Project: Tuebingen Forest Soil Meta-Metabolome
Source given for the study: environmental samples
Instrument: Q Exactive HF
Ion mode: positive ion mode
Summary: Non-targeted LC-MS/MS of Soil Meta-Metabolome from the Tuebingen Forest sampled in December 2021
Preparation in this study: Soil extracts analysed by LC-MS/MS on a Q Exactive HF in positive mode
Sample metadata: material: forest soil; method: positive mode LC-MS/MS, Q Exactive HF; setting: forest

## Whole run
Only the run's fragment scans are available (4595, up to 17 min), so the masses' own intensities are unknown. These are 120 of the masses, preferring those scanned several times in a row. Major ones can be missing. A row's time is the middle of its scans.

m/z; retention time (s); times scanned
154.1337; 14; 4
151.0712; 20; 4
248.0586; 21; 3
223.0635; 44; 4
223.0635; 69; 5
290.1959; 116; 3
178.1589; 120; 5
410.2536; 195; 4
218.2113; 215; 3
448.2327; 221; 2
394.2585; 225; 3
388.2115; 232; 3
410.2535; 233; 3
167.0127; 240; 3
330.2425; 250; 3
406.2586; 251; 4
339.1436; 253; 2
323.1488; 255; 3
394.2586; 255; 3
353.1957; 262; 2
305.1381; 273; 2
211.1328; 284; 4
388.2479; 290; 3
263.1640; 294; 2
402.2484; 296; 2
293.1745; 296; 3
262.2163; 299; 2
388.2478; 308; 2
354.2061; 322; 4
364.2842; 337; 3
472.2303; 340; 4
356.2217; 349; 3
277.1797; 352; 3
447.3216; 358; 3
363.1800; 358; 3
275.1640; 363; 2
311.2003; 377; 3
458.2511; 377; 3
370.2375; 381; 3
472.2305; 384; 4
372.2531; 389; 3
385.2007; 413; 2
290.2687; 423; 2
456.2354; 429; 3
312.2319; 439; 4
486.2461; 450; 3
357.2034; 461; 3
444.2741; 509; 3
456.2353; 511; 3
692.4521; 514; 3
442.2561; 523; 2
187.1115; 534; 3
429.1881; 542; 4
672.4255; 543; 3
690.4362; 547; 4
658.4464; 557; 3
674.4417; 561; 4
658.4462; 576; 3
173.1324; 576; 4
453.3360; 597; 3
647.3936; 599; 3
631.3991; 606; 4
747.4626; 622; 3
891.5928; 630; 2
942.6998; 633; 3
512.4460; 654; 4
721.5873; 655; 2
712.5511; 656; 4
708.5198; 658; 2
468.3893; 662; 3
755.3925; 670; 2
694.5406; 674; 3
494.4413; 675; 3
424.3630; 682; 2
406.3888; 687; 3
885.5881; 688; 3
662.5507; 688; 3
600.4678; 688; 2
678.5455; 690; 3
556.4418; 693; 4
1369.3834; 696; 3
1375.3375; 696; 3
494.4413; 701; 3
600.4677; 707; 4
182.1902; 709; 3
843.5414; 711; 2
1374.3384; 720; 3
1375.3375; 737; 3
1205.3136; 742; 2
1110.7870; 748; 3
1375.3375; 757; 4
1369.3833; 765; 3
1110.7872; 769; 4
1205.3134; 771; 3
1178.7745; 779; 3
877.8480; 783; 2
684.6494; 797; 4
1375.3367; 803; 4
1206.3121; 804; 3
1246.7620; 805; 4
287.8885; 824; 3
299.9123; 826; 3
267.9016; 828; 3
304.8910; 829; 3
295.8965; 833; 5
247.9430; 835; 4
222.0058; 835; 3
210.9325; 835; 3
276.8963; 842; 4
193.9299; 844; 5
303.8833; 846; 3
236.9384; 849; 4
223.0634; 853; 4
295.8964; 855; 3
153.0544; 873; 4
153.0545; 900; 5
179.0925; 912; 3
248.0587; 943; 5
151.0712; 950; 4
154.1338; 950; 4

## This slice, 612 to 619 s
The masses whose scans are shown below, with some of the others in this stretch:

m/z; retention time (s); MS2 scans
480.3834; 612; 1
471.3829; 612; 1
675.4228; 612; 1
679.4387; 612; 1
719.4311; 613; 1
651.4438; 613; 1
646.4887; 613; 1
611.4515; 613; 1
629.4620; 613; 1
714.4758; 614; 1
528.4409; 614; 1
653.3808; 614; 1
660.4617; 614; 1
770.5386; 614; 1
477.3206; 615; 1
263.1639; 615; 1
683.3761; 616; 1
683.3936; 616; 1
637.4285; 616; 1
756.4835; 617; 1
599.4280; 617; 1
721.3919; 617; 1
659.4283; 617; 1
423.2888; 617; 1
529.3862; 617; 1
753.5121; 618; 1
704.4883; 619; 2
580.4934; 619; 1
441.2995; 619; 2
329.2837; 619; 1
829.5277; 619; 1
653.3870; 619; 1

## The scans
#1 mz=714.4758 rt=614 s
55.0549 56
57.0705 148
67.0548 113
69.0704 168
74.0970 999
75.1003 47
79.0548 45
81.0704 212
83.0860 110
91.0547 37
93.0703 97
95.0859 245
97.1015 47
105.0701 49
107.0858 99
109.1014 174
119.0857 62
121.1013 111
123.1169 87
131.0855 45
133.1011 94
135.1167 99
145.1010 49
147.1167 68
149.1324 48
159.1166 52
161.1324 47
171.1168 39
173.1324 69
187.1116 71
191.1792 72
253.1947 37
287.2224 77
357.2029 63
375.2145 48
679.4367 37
Small ions: 123.1169 C9H15+, 119.0857 C9H11+, 109.1014 C8H13+, 107.0858 C8H11+, 95.0859 C7H11+, 93.0703 C7H9+, 83.0860 C6H11+, 81.0704 C6H9+. No confident formula. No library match.

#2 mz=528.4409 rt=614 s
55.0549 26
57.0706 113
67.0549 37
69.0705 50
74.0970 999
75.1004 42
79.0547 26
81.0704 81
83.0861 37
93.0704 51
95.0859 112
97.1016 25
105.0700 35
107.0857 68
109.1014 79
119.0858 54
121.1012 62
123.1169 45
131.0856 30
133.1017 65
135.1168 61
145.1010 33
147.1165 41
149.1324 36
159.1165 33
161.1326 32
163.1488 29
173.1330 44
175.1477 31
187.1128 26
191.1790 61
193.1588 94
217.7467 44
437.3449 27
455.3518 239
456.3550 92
The ion is C34H58NO3+.
Peaks:
  57.0706: C4H9+
  69.0705: C5H9+
  74.0970: C4H12N+
  81.0704: C6H9+
  93.0704: C7H9+
  95.0859: C7H11+
  107.0857: C8H11+
  109.1014: C8H13+
  119.0858: C9H11+
  123.1169: C9H15+
  191.1790: C14H23+
  193.1588: C13H21O+
  455.3518: C30H47O3+ (C4H11N lost)

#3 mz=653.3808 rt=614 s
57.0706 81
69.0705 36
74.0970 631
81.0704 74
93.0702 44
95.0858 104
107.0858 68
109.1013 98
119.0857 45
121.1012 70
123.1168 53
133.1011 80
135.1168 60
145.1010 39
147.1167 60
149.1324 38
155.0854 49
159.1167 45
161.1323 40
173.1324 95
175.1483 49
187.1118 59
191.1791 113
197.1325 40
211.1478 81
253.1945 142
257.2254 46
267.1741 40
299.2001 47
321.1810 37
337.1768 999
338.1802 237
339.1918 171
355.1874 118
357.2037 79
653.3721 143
Ion C40H54NaO6+, likely [M+Na]+ of C40H54O6; structure open. This ion alone may not settle the call.
Peaks:
  57.0706: C4H9+
  81.0704: C6H9+
  93.0702: C7H9+
  95.0858: C7H11+
  107.0858: C8H11+
  109.1013: C8H13+
  119.0857: C9H11+
  123.1168: C9H15+
  155.0854: C12H11+
  161.1323: C12H17+
  175.1483: C13H19+
  187.1118: C13H15O+
  191.1791: C14H23+
  197.1325: C15H17+
  211.1478: C16H19+
  253.1945: C19H25+
  299.2001: C20H27O2+
  337.1768: C20H26NaO3+
  355.1874: C20H28NaO4+
  357.2037: C20H30NaO4+

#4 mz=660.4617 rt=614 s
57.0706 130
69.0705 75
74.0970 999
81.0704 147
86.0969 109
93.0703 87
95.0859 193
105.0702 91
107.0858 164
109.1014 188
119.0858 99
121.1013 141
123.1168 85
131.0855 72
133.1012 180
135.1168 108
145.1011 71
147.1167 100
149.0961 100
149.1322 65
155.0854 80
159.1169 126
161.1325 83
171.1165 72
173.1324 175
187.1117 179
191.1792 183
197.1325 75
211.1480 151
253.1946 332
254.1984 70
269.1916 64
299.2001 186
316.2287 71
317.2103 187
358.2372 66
Small ions: 161.1325 C12H17+, 155.0854 C12H11+, 149.1322 C11H17+, 149.0961 C10H13O+, 123.1168 C9H15+, 119.0858 C9H11+, 109.1014 C8H13+, 107.0858 C8H11+, 105.0702 C8H9+, 95.0859 C7H11+, 93.0703 C7H9+, 86.0969 C5H12N+. No confident formula. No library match.

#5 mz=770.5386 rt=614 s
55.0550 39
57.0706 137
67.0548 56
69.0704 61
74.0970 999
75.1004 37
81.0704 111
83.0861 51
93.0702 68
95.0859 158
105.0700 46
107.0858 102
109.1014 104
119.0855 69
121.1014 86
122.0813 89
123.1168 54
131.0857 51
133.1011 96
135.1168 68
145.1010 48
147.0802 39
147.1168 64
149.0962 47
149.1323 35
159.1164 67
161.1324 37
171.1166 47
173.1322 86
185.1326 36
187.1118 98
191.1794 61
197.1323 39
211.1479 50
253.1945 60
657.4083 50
Small ions: 123.1168 C9H15+, 122.0813 C4H12NO3+, 119.0855 C9H11+, 109.1014 C8H13+, 107.0858 C8H11+, 95.0859 C7H11+, 93.0702 C7H9+, 83.0861 C6H11+, 81.0704 C6H9+. No confident formula. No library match.

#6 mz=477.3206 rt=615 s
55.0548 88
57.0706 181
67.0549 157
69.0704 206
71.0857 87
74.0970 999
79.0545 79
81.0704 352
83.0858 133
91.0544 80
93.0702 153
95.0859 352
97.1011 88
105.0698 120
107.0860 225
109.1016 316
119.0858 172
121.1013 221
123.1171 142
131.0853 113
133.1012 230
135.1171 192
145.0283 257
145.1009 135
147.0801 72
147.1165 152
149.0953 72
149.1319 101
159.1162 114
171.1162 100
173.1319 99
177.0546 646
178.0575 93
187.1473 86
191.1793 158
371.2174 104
Ion formula probably C28H45O6+.
Peaks:
  55.0548: C4H7+
  57.0706: C4H9+
  67.0549: C5H7+
  69.0704: C5H9+
  71.0857: C5H11+
  79.0545: C6H7+
  81.0704: C6H9+
  83.0858: C6H11+
  91.0544: C7H7+
  93.0702: C7H9+
  95.0859: C7H11+
  97.1011: C7H13+
  105.0698: C8H9+
  107.0860: C8H11+
  109.1016: C8H13+
  119.0858: C9H11+
  123.1171: C9H15+
  145.0283: C9H5O2+
  147.0801: C10H11O+
  149.0953: C10H13O+
  149.1319: C11H17+
  177.0546: C10H9O3+
  187.1473: C14H19+
  191.1793: C14H23+

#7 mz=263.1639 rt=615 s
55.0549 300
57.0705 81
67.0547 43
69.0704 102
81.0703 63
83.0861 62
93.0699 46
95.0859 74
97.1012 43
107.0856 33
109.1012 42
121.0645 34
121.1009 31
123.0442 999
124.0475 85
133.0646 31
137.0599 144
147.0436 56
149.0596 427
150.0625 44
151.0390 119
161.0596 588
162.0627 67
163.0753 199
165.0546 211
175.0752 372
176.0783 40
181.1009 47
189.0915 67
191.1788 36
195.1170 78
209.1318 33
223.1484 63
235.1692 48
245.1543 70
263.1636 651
The ion is C16H23O3+.
Peaks:
  55.0549: C4H7+
  57.0705: C4H9+
  67.0547: C5H7+ (C11H16O3 lost)
  69.0704: C5H9+ (C11H14O3 lost)
  81.0703: C6H9+ (C10H14O3 lost)
  83.0861: C6H11+ (C10H12O3 lost)
  93.0699: C7H9+ (C9H14O3 lost)
  95.0859: C7H11+ (C9H12O3 lost)
  97.1012: C7H13+ (C9H10O3 lost)
  109.1012: C8H13+ (C8H10O3 lost)
  123.0442: C7H7O2+ (C9H16O lost)
  137.0599: C8H9O2+ (C8H14O lost)
  147.0436: C9H7O2+ (C7H16O lost)
  149.0596: C9H9O2+ (C7H14O lost)
  151.0390: C8H7O3+ (C8H16 lost)
  161.0596: C10H9O2+ (C6H14O lost)
  163.0753: C10H11O2+ (C6H12O lost)
  165.0546: C9H9O3+ (C7H14 lost)
  175.0752: C11H11O2+ (C5H12O lost)
  181.1009: C14H13+
  189.0915: C12H13O2+ (C4H10O lost)
  195.1170: C15H15+
  235.1692: C15H23O2+ (CO lost)
  245.1543: C16H21O2+ (H2O lost)
  263.1636: C16H23O3+ (precursor)

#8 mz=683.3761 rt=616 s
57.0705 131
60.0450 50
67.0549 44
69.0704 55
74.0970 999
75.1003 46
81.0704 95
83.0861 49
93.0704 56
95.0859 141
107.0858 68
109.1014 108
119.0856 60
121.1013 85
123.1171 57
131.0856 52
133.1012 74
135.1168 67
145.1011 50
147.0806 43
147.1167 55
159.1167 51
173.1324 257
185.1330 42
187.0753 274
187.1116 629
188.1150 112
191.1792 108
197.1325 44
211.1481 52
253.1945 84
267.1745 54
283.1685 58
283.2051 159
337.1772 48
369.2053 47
Ion formula probably C37H56NaO10+. This ion alone may not settle the call.
Peaks:
  57.0705: C4H9+
  67.0549: C5H7+
  69.0704: C5H9+
  81.0704: C6H9+
  83.0861: C6H11+
  93.0704: C7H9+
  95.0859: C7H11+
  107.0858: C8H11+
  109.1014: C8H13+
  119.0856: C9H11+
  123.1171: C9H15+
  147.0806: C10H11O+
  185.1330: C14H17+
  187.0753: C12H11O2+
  187.1116: C13H15O+
  191.1792: C14H23+
  197.1325: C15H17+
  211.1481: C16H19+
  253.1945: C19H25+
  267.1745: C19H23O+
  283.1685: C19H23O2+
  283.2051: C20H27O+
  337.1772: C20H26NaO3+
  369.2053: C23H29O4+

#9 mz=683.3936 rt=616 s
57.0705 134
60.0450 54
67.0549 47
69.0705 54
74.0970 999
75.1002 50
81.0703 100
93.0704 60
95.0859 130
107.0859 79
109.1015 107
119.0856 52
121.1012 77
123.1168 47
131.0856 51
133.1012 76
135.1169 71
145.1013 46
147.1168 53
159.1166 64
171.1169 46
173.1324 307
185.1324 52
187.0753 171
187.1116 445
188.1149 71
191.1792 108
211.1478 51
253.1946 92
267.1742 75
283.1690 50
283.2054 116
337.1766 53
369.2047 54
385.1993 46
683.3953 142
Small ions: 119.0856 C9H11+, 109.1015 C8H13+, 107.0859 C8H11+, 95.0859 C7H11+, 93.0704 C7H9+, 81.0703 C6H9+. No confident formula. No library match.

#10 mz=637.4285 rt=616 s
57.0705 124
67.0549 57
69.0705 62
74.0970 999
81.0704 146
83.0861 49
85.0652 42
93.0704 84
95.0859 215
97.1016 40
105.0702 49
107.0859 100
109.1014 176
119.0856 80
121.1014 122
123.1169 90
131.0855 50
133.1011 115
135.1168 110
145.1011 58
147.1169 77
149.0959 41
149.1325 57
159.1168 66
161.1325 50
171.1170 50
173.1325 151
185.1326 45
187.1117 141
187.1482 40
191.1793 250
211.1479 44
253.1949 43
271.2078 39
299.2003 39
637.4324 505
Small ions: 161.1325 C12H17+, 149.1325 C11H17+, 123.1169 C9H15+, 119.0856 C9H11+, 109.1014 C8H13+, 107.0859 C8H11+, 95.0859 C7H11+, 93.0704 C7H9+. No confident formula. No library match.

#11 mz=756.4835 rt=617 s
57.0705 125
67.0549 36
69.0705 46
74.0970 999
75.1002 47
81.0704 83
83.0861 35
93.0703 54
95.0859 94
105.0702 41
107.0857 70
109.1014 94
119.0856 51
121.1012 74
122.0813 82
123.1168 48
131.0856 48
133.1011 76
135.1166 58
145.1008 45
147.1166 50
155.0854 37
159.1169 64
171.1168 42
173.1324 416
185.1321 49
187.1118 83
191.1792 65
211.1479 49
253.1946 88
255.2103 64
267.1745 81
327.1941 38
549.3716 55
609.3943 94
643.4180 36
Small ions: 122.0813 C4H12NO3+, 119.0856 C9H11+, 109.1014 C8H13+, 107.0857 C8H11+, 95.0859 C7H11+, 93.0703 C7H9+, 81.0704 C6H9+. No confident formula. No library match.

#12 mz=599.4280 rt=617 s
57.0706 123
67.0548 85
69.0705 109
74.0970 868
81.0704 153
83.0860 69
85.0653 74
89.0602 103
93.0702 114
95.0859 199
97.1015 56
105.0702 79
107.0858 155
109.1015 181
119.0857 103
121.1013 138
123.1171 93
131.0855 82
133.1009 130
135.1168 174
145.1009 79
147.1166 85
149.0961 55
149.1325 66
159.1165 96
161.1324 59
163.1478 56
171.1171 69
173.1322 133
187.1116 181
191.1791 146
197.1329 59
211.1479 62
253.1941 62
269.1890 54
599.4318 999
Small ions: 163.1478 C12H19+, 161.1324 C12H17+, 149.1325 C11H17+, 149.0961 C10H13O+, 123.1171 C9H15+, 119.0857 C9H11+, 109.1015 C8H13+, 107.0858 C8H11+, 105.0702 C8H9+, 97.1015 C7H13+, 95.0859 C7H11+, 93.0702 C7H9+, 89.0602 C4H9O2+, 85.0653 C5H9O+, 83.0860 C6H11+, 81.0704 C6H9+. No confident formula. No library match.

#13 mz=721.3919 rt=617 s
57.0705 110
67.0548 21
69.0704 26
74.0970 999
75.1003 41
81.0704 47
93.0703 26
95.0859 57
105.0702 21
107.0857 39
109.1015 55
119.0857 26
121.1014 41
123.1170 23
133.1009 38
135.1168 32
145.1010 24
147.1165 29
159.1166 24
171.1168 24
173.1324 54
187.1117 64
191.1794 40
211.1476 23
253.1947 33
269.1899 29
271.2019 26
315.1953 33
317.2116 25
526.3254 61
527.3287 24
Small ions: 109.1015 C8H13+, 95.0859 C7H11+. No confident formula. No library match.

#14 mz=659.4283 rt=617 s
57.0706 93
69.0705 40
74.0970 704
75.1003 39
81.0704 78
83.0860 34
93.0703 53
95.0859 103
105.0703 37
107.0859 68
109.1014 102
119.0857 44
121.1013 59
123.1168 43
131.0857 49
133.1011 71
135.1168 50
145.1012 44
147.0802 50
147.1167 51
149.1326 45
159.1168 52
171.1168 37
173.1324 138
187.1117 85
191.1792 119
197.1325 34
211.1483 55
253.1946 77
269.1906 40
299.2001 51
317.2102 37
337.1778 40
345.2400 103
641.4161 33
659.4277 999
Ion C40H60NaO6+, likely [M+Na]+ of C40H60O6; structure open. This ion alone may not settle the call.
Peaks:
  57.0706: C4H9+
  69.0705: C5H9+
  81.0704: C6H9+
  83.0860: C6H11+
  93.0703: C7H9+
  95.0859: C7H11+
  105.0703: C8H9+
  107.0859: C8H11+
  109.1014: C8H13+
  119.0857: C9H11+
  123.1168: C9H15+
  147.0802: C10H11O+
  149.1326: C11H17+
  187.1117: C13H15O+
  191.1792: C14H23+
  197.1325: C15H17+
  211.1483: C16H19+
  253.1946: C19H25+
  269.1906: C19H25O+
  299.2001: C20H27O2+
  337.1778: C20H26NaO3+
  345.2400: C20H34NaO3+
  659.4277: C40H60NaO6+ (precursor)

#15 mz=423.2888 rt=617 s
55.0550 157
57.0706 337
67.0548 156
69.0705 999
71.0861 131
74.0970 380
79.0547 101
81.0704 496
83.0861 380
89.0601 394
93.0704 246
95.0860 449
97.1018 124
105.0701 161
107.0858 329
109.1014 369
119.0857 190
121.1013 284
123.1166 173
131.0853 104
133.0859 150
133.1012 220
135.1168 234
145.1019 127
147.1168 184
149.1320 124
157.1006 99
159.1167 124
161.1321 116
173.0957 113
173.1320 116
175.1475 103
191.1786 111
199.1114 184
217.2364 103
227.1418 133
The ion is C28H39O3+.
Peaks:
  55.0550: C4H7+
  57.0706: C4H9+
  67.0548: C5H7+
  69.0705: C5H9+
  71.0861: C5H11+
  79.0547: C6H7+
  81.0704: C6H9+
  83.0861: C6H11+
  93.0704: C7H9+
  95.0860: C7H11+
  97.1018: C7H13+
  105.0701: C8H9+
  107.0858: C8H11+
  109.1014: C8H13+
  119.0857: C9H11+
  123.1166: C9H15+
  149.1320: C11H17+
  157.1006: C12H13+
  161.1321: C12H17+
  173.0957: C12H13O+
  175.1475: C13H19+
  191.1786: C14H23+
  199.1114: C14H15O+

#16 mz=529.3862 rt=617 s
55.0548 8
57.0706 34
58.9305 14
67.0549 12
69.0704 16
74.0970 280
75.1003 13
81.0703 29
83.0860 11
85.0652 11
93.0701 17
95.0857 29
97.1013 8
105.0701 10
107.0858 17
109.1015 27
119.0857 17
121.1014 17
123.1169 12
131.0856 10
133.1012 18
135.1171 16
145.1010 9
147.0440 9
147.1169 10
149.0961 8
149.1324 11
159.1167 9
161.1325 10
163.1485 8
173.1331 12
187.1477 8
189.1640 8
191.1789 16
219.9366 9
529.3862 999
Small ions: 119.0857 C9H11+, 109.1015 C8H13+, 107.0858 C8H11+, 95.0857 C7H11+, 93.0701 C7H9+, 81.0703 C6H9+. No confident formula. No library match.

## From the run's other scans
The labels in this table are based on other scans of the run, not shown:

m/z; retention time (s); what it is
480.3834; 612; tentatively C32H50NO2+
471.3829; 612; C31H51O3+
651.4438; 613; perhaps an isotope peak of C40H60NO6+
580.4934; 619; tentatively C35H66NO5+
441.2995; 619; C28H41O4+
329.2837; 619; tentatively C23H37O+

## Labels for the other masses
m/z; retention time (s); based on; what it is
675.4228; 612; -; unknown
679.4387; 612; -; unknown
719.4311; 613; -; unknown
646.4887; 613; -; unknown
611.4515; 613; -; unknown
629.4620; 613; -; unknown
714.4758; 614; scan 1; unknown
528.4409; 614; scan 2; C34H58NO3+
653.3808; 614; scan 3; probably C40H54O6 [M+Na]+
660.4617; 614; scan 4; unknown
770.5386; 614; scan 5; unknown
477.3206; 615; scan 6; tentatively C28H45O6+
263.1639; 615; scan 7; C16H23O3+
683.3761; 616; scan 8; tentatively C37H56NaO10+
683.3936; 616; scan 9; unknown
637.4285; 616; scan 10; unknown
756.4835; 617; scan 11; unknown
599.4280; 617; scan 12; unknown
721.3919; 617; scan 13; unknown
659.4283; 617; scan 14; probably C40H60O6 [M+Na]+
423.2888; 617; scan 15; C28H39O3+
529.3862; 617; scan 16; unknown
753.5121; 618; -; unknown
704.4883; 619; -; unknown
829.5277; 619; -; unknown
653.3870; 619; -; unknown